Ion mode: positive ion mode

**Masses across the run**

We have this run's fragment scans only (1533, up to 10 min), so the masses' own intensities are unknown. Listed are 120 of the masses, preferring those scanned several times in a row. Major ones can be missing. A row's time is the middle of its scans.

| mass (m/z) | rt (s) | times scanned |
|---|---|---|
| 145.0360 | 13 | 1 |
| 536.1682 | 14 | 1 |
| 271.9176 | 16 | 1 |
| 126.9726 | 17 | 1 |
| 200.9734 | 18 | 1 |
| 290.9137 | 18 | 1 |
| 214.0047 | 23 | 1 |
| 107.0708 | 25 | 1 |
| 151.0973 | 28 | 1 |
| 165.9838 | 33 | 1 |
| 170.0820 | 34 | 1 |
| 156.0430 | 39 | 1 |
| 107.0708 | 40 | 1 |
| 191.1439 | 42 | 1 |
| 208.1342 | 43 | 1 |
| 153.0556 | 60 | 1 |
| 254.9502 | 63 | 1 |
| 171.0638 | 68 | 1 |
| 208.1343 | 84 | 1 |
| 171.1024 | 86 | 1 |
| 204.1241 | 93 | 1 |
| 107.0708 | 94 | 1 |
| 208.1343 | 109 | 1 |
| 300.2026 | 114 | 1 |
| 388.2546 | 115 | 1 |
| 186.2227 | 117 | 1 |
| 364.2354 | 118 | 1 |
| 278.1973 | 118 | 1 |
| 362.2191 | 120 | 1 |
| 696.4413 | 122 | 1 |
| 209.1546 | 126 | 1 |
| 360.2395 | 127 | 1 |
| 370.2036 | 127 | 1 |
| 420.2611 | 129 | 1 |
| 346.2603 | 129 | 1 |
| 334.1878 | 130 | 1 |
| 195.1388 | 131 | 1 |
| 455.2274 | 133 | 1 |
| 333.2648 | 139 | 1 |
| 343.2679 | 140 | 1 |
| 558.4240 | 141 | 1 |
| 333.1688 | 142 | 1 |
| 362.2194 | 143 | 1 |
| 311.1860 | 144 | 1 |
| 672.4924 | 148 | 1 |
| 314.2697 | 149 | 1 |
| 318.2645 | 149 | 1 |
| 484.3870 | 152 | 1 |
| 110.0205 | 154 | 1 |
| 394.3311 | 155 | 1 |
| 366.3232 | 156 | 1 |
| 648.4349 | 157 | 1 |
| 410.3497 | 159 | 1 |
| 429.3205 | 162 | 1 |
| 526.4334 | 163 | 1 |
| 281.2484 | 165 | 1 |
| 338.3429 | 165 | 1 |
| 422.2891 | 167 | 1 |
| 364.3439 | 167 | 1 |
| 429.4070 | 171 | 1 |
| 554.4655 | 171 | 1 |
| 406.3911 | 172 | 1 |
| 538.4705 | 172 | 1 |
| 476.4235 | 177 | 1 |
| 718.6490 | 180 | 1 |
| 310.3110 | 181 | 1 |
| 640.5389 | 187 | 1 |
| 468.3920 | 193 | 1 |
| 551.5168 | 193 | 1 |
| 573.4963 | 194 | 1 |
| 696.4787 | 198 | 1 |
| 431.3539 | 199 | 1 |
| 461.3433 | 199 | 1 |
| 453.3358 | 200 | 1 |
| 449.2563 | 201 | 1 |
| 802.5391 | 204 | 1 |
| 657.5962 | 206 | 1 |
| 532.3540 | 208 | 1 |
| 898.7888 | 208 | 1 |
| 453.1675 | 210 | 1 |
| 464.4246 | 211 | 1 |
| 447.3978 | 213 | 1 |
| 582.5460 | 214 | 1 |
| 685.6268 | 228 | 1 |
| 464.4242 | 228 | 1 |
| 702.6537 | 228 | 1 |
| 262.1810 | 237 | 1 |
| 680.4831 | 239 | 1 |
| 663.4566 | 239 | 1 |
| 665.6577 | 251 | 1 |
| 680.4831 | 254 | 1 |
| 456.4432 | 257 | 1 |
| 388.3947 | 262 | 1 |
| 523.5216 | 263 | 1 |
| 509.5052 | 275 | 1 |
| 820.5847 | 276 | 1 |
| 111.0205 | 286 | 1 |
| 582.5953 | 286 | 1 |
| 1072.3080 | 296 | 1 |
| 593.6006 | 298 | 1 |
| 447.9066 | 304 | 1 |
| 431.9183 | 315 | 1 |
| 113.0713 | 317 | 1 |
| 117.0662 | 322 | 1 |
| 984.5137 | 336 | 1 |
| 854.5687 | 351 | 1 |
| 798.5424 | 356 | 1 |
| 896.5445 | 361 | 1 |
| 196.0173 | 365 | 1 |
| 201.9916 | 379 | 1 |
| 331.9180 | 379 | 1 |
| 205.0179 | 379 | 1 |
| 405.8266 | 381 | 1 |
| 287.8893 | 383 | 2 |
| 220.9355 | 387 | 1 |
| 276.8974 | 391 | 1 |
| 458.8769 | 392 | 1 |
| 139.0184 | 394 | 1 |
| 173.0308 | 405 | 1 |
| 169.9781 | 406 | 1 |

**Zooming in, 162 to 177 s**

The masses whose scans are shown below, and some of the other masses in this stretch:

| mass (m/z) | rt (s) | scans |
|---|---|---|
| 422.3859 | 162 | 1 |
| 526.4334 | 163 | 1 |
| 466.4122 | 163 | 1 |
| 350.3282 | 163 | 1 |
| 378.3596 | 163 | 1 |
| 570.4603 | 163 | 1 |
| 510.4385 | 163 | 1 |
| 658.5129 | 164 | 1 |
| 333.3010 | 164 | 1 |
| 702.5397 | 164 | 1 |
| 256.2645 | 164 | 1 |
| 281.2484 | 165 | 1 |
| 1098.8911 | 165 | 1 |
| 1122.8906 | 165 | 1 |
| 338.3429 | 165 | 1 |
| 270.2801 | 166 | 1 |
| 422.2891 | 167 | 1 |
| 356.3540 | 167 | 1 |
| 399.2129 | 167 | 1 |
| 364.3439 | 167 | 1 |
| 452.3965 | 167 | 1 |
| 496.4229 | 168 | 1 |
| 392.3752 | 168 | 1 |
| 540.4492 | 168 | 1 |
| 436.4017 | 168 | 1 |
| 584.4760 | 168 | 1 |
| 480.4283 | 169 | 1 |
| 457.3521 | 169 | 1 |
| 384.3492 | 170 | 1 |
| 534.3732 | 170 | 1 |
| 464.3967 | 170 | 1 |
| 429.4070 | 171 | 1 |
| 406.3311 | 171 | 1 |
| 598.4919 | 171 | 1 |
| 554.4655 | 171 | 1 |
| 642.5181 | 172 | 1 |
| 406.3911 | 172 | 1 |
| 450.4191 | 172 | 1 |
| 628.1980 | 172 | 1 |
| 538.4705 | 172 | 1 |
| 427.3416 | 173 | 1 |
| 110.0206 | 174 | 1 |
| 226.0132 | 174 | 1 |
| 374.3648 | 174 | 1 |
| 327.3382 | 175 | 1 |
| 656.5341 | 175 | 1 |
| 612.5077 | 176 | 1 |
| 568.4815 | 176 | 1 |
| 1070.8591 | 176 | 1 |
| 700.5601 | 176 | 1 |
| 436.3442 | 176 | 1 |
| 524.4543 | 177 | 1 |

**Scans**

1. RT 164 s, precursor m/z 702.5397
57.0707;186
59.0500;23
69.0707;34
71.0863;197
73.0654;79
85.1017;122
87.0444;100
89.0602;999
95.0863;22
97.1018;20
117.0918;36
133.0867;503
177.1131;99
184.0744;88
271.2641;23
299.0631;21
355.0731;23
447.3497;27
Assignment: C35H76NO12+; most likely C35H72O12 as [M+NH4]+. No structure assigned. Class: Organooxygen compounds.
Peak assignments: 57.0707 C4H9+; 71.0863 C5H11+; 73.0654 C4H9O+; 85.1017 C6H13+; 87.0444 C4H7O2+; 89.0602 C4H9O2+; 133.0867 C6H13O3+; 177.1131 C8H17O4+

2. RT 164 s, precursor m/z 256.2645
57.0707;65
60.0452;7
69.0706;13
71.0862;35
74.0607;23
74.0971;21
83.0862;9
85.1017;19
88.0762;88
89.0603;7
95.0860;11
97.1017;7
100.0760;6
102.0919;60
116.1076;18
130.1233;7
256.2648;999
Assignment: [M+H]+ of Palmitamide (C16H33NO); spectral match. CCCCCCCCCCCCCCCC(N)=O Chain isomers are possible. Class: Lipids and lipid-like molecules / Fatty Acyls.
Peak assignments: 57.0707 C4H9+; 69.0706 C5H9+; 71.0862 C5H11+; 74.0607 C3H8NO+; 83.0862 C6H11+; 85.1017 C6H13+; 88.0762 C4H10NO+; 95.0860 C7H11+; 97.1017 C7H13+; 100.0760 C5H10NO+; 102.0919 C5H12NO+; 116.1076 C6H14NO+; 130.1233 C7H16NO+; 256.2648 precursor

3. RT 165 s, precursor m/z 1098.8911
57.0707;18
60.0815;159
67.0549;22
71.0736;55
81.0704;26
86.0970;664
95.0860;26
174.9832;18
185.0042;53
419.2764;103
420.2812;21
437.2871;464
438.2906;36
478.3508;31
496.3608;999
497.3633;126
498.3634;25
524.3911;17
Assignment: By mass alone: 86.0970 C5H12N+, 60.0815 C3H10N+.

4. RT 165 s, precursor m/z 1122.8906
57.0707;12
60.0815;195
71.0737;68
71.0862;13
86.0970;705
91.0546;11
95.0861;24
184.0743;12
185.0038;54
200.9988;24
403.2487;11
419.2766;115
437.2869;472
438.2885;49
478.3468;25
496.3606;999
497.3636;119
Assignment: C58H124NO18+; most likely C29H60O9 as [2M+NH4]+. No structure assigned. This ion alone may not settle the call.
Peak assignments: 60.0815 C3H10N+; 86.0970 C5H12N+; 419.2766 C32H35+; 437.2869 C32H37O+; 496.3606 C35H46NO+

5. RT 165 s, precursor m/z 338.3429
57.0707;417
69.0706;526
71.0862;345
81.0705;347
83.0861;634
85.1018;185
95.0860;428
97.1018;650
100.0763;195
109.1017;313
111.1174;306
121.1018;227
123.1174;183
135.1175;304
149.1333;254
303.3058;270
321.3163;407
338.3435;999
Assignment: The ion is C22H44NO+. Class: Fatty Acyls.
Peak assignments: 57.0707 C4H9+; 69.0706 C5H9+; 71.0862 C5H11+; 81.0705 C6H9+; 83.0861 C6H11+; 85.1018 C6H13+; 95.0860 C7H11+; 97.1018 C7H13+; 100.0763 C5H10NO+; 109.1017 C8H13+; 111.1174 C8H15+; 121.1018 C9H13+; 123.1174 C9H15+; 135.1175 C10H15+; 149.1333 C11H17+; 303.3058 C22H39+ loss of H2O + NH3; 321.3163 C22H41O+ loss of NH3; 338.3435 precursor

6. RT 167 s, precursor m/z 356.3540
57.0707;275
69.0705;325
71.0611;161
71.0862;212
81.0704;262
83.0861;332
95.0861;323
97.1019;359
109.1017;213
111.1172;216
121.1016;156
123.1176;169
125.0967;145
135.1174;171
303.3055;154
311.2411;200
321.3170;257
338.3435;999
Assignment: The ion is C22H46NO2+. Class: Fatty Acyls.
Peak assignments: 57.0707 C4H9+; 69.0705 C5H9+; 71.0862 C5H11+; 81.0704 C6H9+; 83.0861 C6H11+; 95.0861 C7H11+; 97.1019 C7H13+; 109.1017 C8H13+; 111.1172 C8H15+; 121.1016 C9H13+; 123.1176 C9H15+; 125.0967 C8H13O+; 135.1174 C10H15+; 303.3055 C22H39+ loss of 2 H2O + NH3; 321.3170 C22H41O+ loss of H2O + NH3; 338.3435 C22H44NO+ loss of H2O

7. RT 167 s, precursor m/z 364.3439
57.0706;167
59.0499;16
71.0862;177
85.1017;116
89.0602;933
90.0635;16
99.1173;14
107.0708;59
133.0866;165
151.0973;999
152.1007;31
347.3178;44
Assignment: C20H46NO4+; most likely C20H42O4 as [M+NH4]+. No structure assigned. Class: Organooxygen compounds.
Peak assignments: 57.0706 C4H9+; 71.0862 C5H11+; 85.1017 C6H13+; 107.0708 C4H11O3+; 151.0973 C6H15O4+; 347.3178 C20H43O4+ loss of NH3
Chance of each structure for C20H42O4 [M+NH4]+: 2-[2-(2-tetradecoxyethoxy)ethoxy]ethanol, CCCCCCCCCCCCCCOCCOCCOCCO: 56%; other: 44%

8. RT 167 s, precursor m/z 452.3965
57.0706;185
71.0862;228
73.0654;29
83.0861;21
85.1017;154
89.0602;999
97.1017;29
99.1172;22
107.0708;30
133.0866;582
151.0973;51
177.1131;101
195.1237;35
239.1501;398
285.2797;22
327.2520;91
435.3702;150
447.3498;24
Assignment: Tentatively CCCCCCCCCCCCCCOCCOCCOCCOCCOCCO or a related isomer (C24H50O6, [M+NH4]+). Class: Organooxygen compounds.
Peak assignments: 57.0706 C4H9+; 71.0862 C5H11+; 85.1017 C6H13+; 151.0973 C6H15O4+; 239.1501 C10H23O6+; 435.3702 C24H51O6+ loss of NH3
Chance of each structure for C24H50O6 [M+NH4]+: CCCCCCCCCCCCCCOCCOCCOCCOCCOCCO: 43%; other: 57%

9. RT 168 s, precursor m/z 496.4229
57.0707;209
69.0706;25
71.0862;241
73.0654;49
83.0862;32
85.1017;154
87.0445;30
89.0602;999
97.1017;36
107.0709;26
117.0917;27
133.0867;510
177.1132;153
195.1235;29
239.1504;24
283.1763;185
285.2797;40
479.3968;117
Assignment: Tentatively 3,6,9,12,15,18-Hexaoxadotriacontan-1-ol, CCCCCCCCCCCCCCOCCOCCOCCOCCOCCOCCO or a related isomer (C26H54O7, [M+NH4]+). Class: Organooxygen compounds.
Peak assignments: 57.0707 C4H9+; 71.0862 C5H11+; 73.0654 C4H9O+; 85.1017 C6H13+; 283.1763 C12H27O7+; 479.3968 C26H55O7+ loss of NH3
Chance of each structure for C26H54O7 [M+NH4]+: 3,6,9,12,15,18-Hexaoxadotriacontan-1-ol, CCCCCCCCCCCCCCOCCOCCOCCOCCOCCOCCO: 35%; other: 65%

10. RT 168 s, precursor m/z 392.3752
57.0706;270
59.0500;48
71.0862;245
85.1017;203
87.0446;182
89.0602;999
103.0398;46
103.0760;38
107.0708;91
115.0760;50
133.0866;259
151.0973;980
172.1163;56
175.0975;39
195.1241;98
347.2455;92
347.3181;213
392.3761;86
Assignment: Tentatively 2-[2-(2-hexadecoxyethoxy)ethoxy]ethanol, CCCCCCCCCCCCCCCCOCCOCCOCCO or a related isomer (C22H46O4, [M+NH4]+). Class: Organooxygen compounds.
Peak assignments: 57.0706 C4H9+; 59.0500 C3H7O+; 71.0862 C5H11+; 85.1017 C6H13+; 87.0446 C4H7O2+; 103.0398 C4H7O3+; 107.0708 C4H11O3+; 115.0760 C6H11O2+; 151.0973 C6H15O4+; 347.3181 C20H43O4+ loss of C2H7N; 392.3761 precursor

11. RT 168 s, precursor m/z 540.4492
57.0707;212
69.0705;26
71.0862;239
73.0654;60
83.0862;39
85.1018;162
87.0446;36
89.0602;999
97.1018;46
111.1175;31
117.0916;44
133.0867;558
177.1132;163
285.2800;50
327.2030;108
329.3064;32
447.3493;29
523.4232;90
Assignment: C28H62NO8+; most likely C28H58O8 as [M+NH4]+. No structure assigned. Class: Organooxygen compounds.
Peak assignments: 57.0707 C4H9+; 71.0862 C5H11+; 73.0654 C4H9O+; 85.1018 C6H13+; 97.1018 C7H13+; 117.0916 C6H13O2+; 285.2800 C18H37O2+; 327.2030 C14H31O8+; 523.4232 C28H59O8+ loss of NH3
Chance of each structure for C28H58O8 [M+NH4]+: CCCCCCCCCCCCCCOCCOCCOCCOCCOCCOCCOCCO: 48%; other: 52%

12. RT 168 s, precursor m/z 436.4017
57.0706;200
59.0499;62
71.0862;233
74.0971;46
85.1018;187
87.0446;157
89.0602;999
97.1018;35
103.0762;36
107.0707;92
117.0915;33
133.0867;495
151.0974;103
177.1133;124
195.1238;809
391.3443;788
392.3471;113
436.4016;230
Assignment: Tentatively 2-[2-[2-(2-hexadecoxyethoxy)ethoxy]ethoxy]ethanol, CCCCCCCCCCCCCCCCOCCOCCOCCOCCO or a related isomer (C24H50O5, [M+NH4]+). Class: Organooxygen compounds.
Peak assignments: 57.0706 C4H9+; 59.0499 C3H7O+; 71.0862 C5H11+; 85.1018 C6H13+; 87.0446 C4H7O2+; 107.0707 C4H11O3+; 151.0974 C6H15O4+; 195.1238 C8H19O5+; 391.3443 C22H47O5+ loss of C2H7N; 436.4016 precursor

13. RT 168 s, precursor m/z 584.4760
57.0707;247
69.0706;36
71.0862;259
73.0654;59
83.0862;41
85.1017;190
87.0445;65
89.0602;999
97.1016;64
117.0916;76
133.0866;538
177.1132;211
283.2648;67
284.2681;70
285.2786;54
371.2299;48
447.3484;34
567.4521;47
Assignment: Tentatively CCCCCCCCCCCCCCOCCOCCOCCOCCOCCOCCOCCOCCO or a related isomer (C30H62O9, [M+NH4]+). Class: Organooxygen compounds.
Peak assignments: 57.0707 C4H9+; 71.0862 C5H11+; 73.0654 C4H9O+; 83.0862 C6H11+; 85.1017 C6H13+; 87.0445 C4H7O2+; 89.0602 C4H9O2+; 97.1016 C7H13+; 117.0916 C6H13O2+; 133.0866 C6H13O3+; 177.1132 C8H17O4+; 283.2648 C18H35O2+; 371.2299 C16H35O9+; 567.4521 C30H63O9+ loss of NH3
Chance of each structure for C30H62O9 [M+NH4]+: CCCCCCCCCCCCCCOCCOCCOCCOCCOCCOCCOCCOCCO: 31%; other: 69%

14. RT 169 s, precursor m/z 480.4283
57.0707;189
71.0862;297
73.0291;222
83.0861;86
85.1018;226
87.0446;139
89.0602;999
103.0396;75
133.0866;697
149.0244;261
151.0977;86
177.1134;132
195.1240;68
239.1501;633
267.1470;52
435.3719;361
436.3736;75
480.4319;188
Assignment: Tentatively 2-[2-[2-[2-(2-hexadecoxyethoxy)ethoxy]ethoxy]ethoxy]ethanol, CCCCCCCCCCCCCCCCOCCOCCOCCOCCOCCO or a related isomer (C26H54O6, [M+NH4]+).
Peak assignments: 57.0707 C4H9+; 71.0862 C5H11+; 73.0291 C3H5O2+; 83.0861 C6H11+; 85.1018 C6H13+; 87.0446 C4H7O2+; 103.0396 C4H7O3+; 151.0977 C6H15O4+; 195.1240 C8H19O5+; 239.1501 C10H23O6+; 435.3719 C24H51O6+ loss of C2H7N; 480.4319 precursor

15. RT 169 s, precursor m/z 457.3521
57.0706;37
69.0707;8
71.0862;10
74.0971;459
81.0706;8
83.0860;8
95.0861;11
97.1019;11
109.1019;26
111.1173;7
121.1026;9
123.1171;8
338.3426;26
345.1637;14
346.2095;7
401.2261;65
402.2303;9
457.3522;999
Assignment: Elutes with scan 8, and the two masses fit one molecule, C24H50O6, as [M+NH4]+ there and [M+Na]+ here. That would make the ion C24H50NaO6+.

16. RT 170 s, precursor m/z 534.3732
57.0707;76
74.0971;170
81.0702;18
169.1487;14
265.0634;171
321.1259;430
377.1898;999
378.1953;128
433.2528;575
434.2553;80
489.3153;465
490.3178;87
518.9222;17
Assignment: Neutral losses: C2H7N to 489.3153. By mass alone: 74.0971 C4H12N+, 57.0707 C4H9+.

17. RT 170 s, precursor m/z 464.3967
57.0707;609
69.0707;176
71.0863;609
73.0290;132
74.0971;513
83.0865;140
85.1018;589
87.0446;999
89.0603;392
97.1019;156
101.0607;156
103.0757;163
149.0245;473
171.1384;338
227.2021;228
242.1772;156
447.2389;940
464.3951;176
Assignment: Ion formula probably C25H54NO6+. This ion alone may not settle the call.
Peak assignments: 57.0707 C4H9+; 69.0707 C5H9+; 71.0863 C5H11+; 73.0290 C3H5O2+; 74.0971 C4H12N+; 83.0865 C6H11+; 85.1018 C6H13+; 87.0446 C4H7O2+; 97.1019 C7H13+; 101.0607 C5H9O2+; 103.0757 C5H11O2+; 171.1384 C10H19O2+; 227.2021 C14H27O2+; 242.1772 C13H24NO3+; 464.3951 precursor

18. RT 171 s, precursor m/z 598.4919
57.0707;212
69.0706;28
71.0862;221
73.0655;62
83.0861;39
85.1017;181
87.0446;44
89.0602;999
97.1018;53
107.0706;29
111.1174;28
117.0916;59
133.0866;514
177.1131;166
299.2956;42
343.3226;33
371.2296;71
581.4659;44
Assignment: Level 3: related to the [M+NH4]+ ion of Polidocanol, CCCCCCCCCCCCOCCOCCOCCOCCOCCOCCOCCOCCOCCO, with +CH2 -O (-1.9793 Da). Likely C31H64O9, observed as [M+NH4]+. Treat the relationship as a lead only.
Peak assignments: 57.0707 C4H9+; 69.0706 C5H9+; 71.0862 C5H11+; 73.0655 C4H9O+; 83.0861 C6H11+; 85.1017 C6H13+; 87.0446 C4H7O2+; 97.1018 C7H13+; 107.0706 C4H11O3+; 111.1174 C8H15+; 117.0916 C6H13O2+; 299.2956 C19H39O2+; 581.4659 C31H65O9+ loss of NH3

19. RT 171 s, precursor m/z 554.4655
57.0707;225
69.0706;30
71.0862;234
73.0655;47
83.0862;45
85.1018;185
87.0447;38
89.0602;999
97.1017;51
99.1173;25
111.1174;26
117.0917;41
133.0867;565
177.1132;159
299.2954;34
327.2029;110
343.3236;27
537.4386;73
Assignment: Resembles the [M+NH4]+ spectrum of Polidocanol (CCCCCCCCCCCCOCCOCCOCCOCCOCCOCCOCCOCCOCCO, m/z 600.4681); the precursor differs by -CH2O2. Likely C29H60O8, observed as [M+NH4]+. Treat the relationship as a lead only.
Peak assignments: 57.0707 C4H9+; 69.0706 C5H9+; 71.0862 C5H11+; 73.0655 C4H9O+; 83.0862 C6H11+; 85.1018 C6H13+; 87.0447 C4H7O2+; 97.1017 C7H13+; 99.1173 C7H15+; 111.1174 C8H15+; 117.0917 C6H13O2+; 327.2029 C14H31O8+; 537.4386 C29H61O8+ loss of NH3

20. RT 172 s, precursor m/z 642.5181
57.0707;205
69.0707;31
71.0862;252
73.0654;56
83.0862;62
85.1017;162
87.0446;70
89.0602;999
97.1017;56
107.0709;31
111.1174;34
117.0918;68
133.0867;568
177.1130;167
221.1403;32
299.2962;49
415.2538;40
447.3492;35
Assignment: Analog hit: Polidocanol | CCCCCCCCCCCCOCCOCCOCCOCCOCCOCCOCCOCCOCCO | [M+NH4]+ | delta +42.0470 | +C3H6. Likely C33H68O10, observed as [M+NH4]+. Likely change: C3H6 more (longer chain).
Peak assignments: 57.0707 C4H9+; 69.0707 C5H9+; 71.0862 C5H11+; 73.0654 C4H9O+; 83.0862 C6H11+; 85.1017 C6H13+; 87.0446 C4H7O2+; 89.0602 C4H9O2+; 97.1017 C7H13+; 107.0709 C4H11O3+; 111.1174 C8H15+; 117.0918 C6H13O2+; 133.0867 C6H13O3+; 177.1130 C8H17O4+; 221.1403 C10H21O5+; 299.2962 C19H39O2+

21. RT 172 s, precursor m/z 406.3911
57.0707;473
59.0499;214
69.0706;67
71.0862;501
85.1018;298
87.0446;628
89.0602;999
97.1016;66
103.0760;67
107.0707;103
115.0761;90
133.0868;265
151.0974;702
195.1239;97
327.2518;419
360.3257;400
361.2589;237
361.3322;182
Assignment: C23H52NO4+; most likely C23H48O4 as [M+NH4]+. No structure assigned. Class: Organooxygen compounds.
Peak assignments: 57.0707 C4H9+; 59.0499 C3H7O+; 69.0706 C5H9+; 71.0862 C5H11+; 85.1018 C6H13+; 87.0446 C4H7O2+; 97.1016 C7H13+; 103.0760 C5H11O2+; 107.0707 C4H11O3+; 115.0761 C6H11O2+; 151.0974 C6H15O4+; 361.3322 C21H45O4+ loss of C2H7N
Chance of each structure for C23H48O4 [M+NH4]+: 2-[2-(2-heptadecoxyethoxy)ethoxy]ethanol, CCCCCCCCCCCCCCCCCOCCOCCOCCO: 48%; other: 52%

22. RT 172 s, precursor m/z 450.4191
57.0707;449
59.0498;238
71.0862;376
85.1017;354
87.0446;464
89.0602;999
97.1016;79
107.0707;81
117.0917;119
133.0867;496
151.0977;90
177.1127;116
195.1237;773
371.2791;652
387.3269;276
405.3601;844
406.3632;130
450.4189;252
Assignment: Neutral losses: C2H7N to 405.3601. By mass alone: 133.0867 C6H13O3+, 117.0917 C6H13O2+, 107.0707 C4H11O3+, 97.1016 C7H13+, 89.0602 C4H9O2+, 87.0446 C4H7O2+, 85.1017 C6H13+, 71.0862 C5H11+, 59.0498 C3H7O+, 57.0707 C4H9+. Possible markers: 133.0867 (polyethylene glycol unit), 89.0602 (polyethylene glycol unit).

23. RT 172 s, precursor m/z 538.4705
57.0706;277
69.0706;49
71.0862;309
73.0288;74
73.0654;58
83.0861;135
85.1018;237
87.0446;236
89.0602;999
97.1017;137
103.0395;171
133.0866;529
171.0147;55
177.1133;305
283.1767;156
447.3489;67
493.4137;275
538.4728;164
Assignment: Tentatively CCCCCCCCCCCCCCCCCOCCOCCOCCOCCOCCOCCO or a related isomer (C29H60O7, [M+NH4]+).
Peak assignments: 57.0706 C4H9+; 69.0706 C5H9+; 71.0862 C5H11+; 73.0288 C3H5O2+; 73.0654 C4H9O+; 83.0861 C6H11+; 85.1018 C6H13+; 87.0446 C4H7O2+; 97.1017 C7H13+; 103.0395 C4H7O3+; 283.1767 C12H27O7+; 493.4137 C27H57O7+ loss of C2H7N; 538.4728 precursor

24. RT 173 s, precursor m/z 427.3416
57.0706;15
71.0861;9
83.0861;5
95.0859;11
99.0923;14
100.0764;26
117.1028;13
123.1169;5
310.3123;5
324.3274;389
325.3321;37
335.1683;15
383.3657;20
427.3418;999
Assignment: The ion is C23H48NaO5+. This ion alone may not settle the call.

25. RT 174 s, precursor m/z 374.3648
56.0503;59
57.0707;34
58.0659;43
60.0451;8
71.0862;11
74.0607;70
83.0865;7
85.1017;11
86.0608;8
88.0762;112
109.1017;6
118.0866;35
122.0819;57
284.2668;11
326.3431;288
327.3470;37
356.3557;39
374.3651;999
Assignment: Tentatively N,N-bis(2-hydroxyethyl)octadecan-1-amine oxide, CCCCCCCCCCCCCCCCCC[N+]([O-])(CCO)CCO or a related isomer (C22H47NO3, [M+H]+).
Peak assignments: 56.0503 C3H6N+; 57.0707 C4H9+; 58.0659 C3H8N+; 74.0607 C3H8NO+; 88.0762 C4H10NO+; 118.0866 C5H12NO2+; 122.0819 C4H12NO3+; 326.3431 C21H44NO+ loss of CH4O2; 356.3557 C22H46NO2+ loss of H2O; 374.3651 precursor

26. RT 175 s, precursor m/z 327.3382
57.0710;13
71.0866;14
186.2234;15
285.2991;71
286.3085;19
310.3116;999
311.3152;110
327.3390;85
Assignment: Tentatively N-(2-aminoethyl)octadecanamide, CCCCCCCCCCCCCCCCCC(=O)NCCN or a related isomer (C20H42N2O, [M+H]+).
Peak assignments: 310.3116 C20H40NO+ loss of NH3; 327.3390 precursor

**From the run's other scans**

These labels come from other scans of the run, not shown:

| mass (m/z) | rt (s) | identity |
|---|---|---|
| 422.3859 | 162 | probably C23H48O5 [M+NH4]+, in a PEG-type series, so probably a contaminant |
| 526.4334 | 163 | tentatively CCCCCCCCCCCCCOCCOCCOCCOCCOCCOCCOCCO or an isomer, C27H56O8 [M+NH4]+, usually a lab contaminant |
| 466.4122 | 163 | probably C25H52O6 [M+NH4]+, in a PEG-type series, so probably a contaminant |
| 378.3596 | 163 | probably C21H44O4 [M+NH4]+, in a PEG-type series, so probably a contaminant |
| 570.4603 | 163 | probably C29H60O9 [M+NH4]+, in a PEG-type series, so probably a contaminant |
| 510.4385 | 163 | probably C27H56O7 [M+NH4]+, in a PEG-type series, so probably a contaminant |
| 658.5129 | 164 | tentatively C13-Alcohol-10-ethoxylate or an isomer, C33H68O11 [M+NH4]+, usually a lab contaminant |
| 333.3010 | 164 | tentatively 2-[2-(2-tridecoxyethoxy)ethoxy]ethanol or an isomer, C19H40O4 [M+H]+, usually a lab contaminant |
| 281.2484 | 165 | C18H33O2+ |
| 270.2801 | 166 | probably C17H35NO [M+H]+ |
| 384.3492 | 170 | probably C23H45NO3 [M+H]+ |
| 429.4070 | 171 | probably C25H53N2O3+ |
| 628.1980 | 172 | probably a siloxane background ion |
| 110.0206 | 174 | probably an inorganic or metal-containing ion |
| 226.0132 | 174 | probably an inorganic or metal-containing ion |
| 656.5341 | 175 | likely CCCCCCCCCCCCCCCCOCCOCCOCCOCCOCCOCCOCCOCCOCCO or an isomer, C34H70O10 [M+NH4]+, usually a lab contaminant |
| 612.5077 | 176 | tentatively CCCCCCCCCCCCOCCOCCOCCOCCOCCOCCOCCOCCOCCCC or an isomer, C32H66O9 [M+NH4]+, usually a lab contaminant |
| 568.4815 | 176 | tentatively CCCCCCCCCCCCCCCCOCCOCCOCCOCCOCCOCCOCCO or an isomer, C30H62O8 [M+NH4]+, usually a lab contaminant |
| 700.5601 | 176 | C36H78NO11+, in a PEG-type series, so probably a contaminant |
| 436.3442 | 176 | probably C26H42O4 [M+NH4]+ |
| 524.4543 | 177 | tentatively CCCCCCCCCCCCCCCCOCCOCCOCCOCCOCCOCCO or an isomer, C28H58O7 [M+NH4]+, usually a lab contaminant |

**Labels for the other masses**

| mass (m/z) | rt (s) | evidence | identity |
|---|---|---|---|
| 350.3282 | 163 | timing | probably [M+NH4]+ of the molecule that gives 333.3010 (tentatively 2-[2-(2-tridecoxyethoxy)ethoxy]ethanol or an isomer), usually a lab contaminant |
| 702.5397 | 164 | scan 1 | probably C35H72O12 [M+NH4]+, in a PEG-type series, so probably a contaminant |
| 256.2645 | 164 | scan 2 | putatively Palmitamide or an isomer, C16H33NO [M+H]+, usually a lab contaminant |
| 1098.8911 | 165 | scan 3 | not assigned |
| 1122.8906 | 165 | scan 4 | probably C29H60O9 [2M+NH4]+ |
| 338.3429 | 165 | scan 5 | C22H44NO+ |
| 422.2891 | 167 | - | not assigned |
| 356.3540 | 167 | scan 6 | C22H46NO2+ |
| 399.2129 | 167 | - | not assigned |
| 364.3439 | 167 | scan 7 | probably C20H42O4 [M+NH4]+, in a PEG-type series, so probably a contaminant |
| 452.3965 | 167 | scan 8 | tentatively CCCCCCCCCCCCCCOCCOCCOCCOCCOCCO or an isomer, C24H50O6 [M+NH4]+, usually a lab contaminant |
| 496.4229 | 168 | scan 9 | tentatively 3,6,9,12,15,18-Hexaoxadotriacontan-1-ol or an isomer, C26H54O7 [M+NH4]+, usually a lab contaminant |
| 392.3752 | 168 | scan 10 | tentatively 2-[2-(2-hexadecoxyethoxy)ethoxy]ethanol or an isomer, C22H46O4 [M+NH4]+, usually a lab contaminant |
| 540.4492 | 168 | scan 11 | probably C28H58O8 [M+NH4]+, in a PEG-type series, so probably a contaminant |
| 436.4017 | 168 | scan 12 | tentatively 2-[2-[2-(2-hexadecoxyethoxy)ethoxy]ethoxy]ethanol or an isomer, C24H50O5 [M+NH4]+, usually a lab contaminant |
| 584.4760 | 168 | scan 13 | tentatively CCCCCCCCCCCCCCOCCOCCOCCOCCOCCOCCOCCOCCO or an isomer, C30H62O9 [M+NH4]+, usually a lab contaminant |
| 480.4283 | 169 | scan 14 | tentatively 2-[2-[2-[2-(2-hexadecoxyethoxy)ethoxy]ethoxy]ethoxy]ethanol or an isomer, C26H54O6 [M+NH4]+, usually a lab contaminant |
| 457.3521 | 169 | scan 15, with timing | probably [M+Na]+ of the molecule that gives 452.3965 (tentatively CCCCCCCCCCCCCCOCCOCCOCCOCCOCCO or an isomer), usually a lab contaminant |
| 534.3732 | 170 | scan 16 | not assigned |
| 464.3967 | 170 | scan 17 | tentatively C25H54NO6+ |
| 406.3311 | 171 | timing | probably [M+Na]+ of the molecule that gives 384.3492 (C23H45NO3) |
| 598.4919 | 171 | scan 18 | probably C31H64O9 [M+NH4]+, in a PEG-type series, so probably a contaminant |
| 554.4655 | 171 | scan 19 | probably C29H60O8 [M+NH4]+, in a PEG-type series, so probably a contaminant |
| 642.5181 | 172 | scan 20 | probably C33H68O10 [M+NH4]+, in a PEG-type series, so probably a contaminant |
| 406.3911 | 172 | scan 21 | probably C23H48O4 [M+NH4]+ |
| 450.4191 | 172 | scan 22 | not assigned |
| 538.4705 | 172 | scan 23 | tentatively CCCCCCCCCCCCCCCCCOCCOCCOCCOCCOCCOCCO or an isomer, C29H60O7 [M+NH4]+, usually a lab contaminant |
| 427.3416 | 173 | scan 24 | probably C23H48NaO5+ |
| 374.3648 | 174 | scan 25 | tentatively N,N-bis(2-hydroxyethyl)octadecan-1-amine oxide or an isomer, C22H47NO3 [M+H]+, usually a lab contaminant |
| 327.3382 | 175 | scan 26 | tentatively N-(2-aminoethyl)octadecanamide or an isomer, C20H42N2O [M+H]+, usually a lab contaminant |
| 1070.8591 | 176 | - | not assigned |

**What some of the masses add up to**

- At 164 s, 2 masses probably come from one molecule, tentatively 2-[2-(2-tridecoxyethoxy)ethoxy]ethanol or an isomer (C19H40O4), usually a lab contaminant: 333.3010 [M+H]+ and 350.3282 [M+NH4]+.
- At 167 s, 2 masses probably come from one molecule, tentatively CCCCCCCCCCCCCCOCCOCCOCCOCCOCCO or an isomer (C24H50O6), usually a lab contaminant: 452.3965 [M+NH4]+ and 457.3521 [M+Na]+.
- At 170 s, 2 masses probably come from one molecule, C23H45NO3: 384.3492 [M+H]+ and 406.3311 [M+Na]+.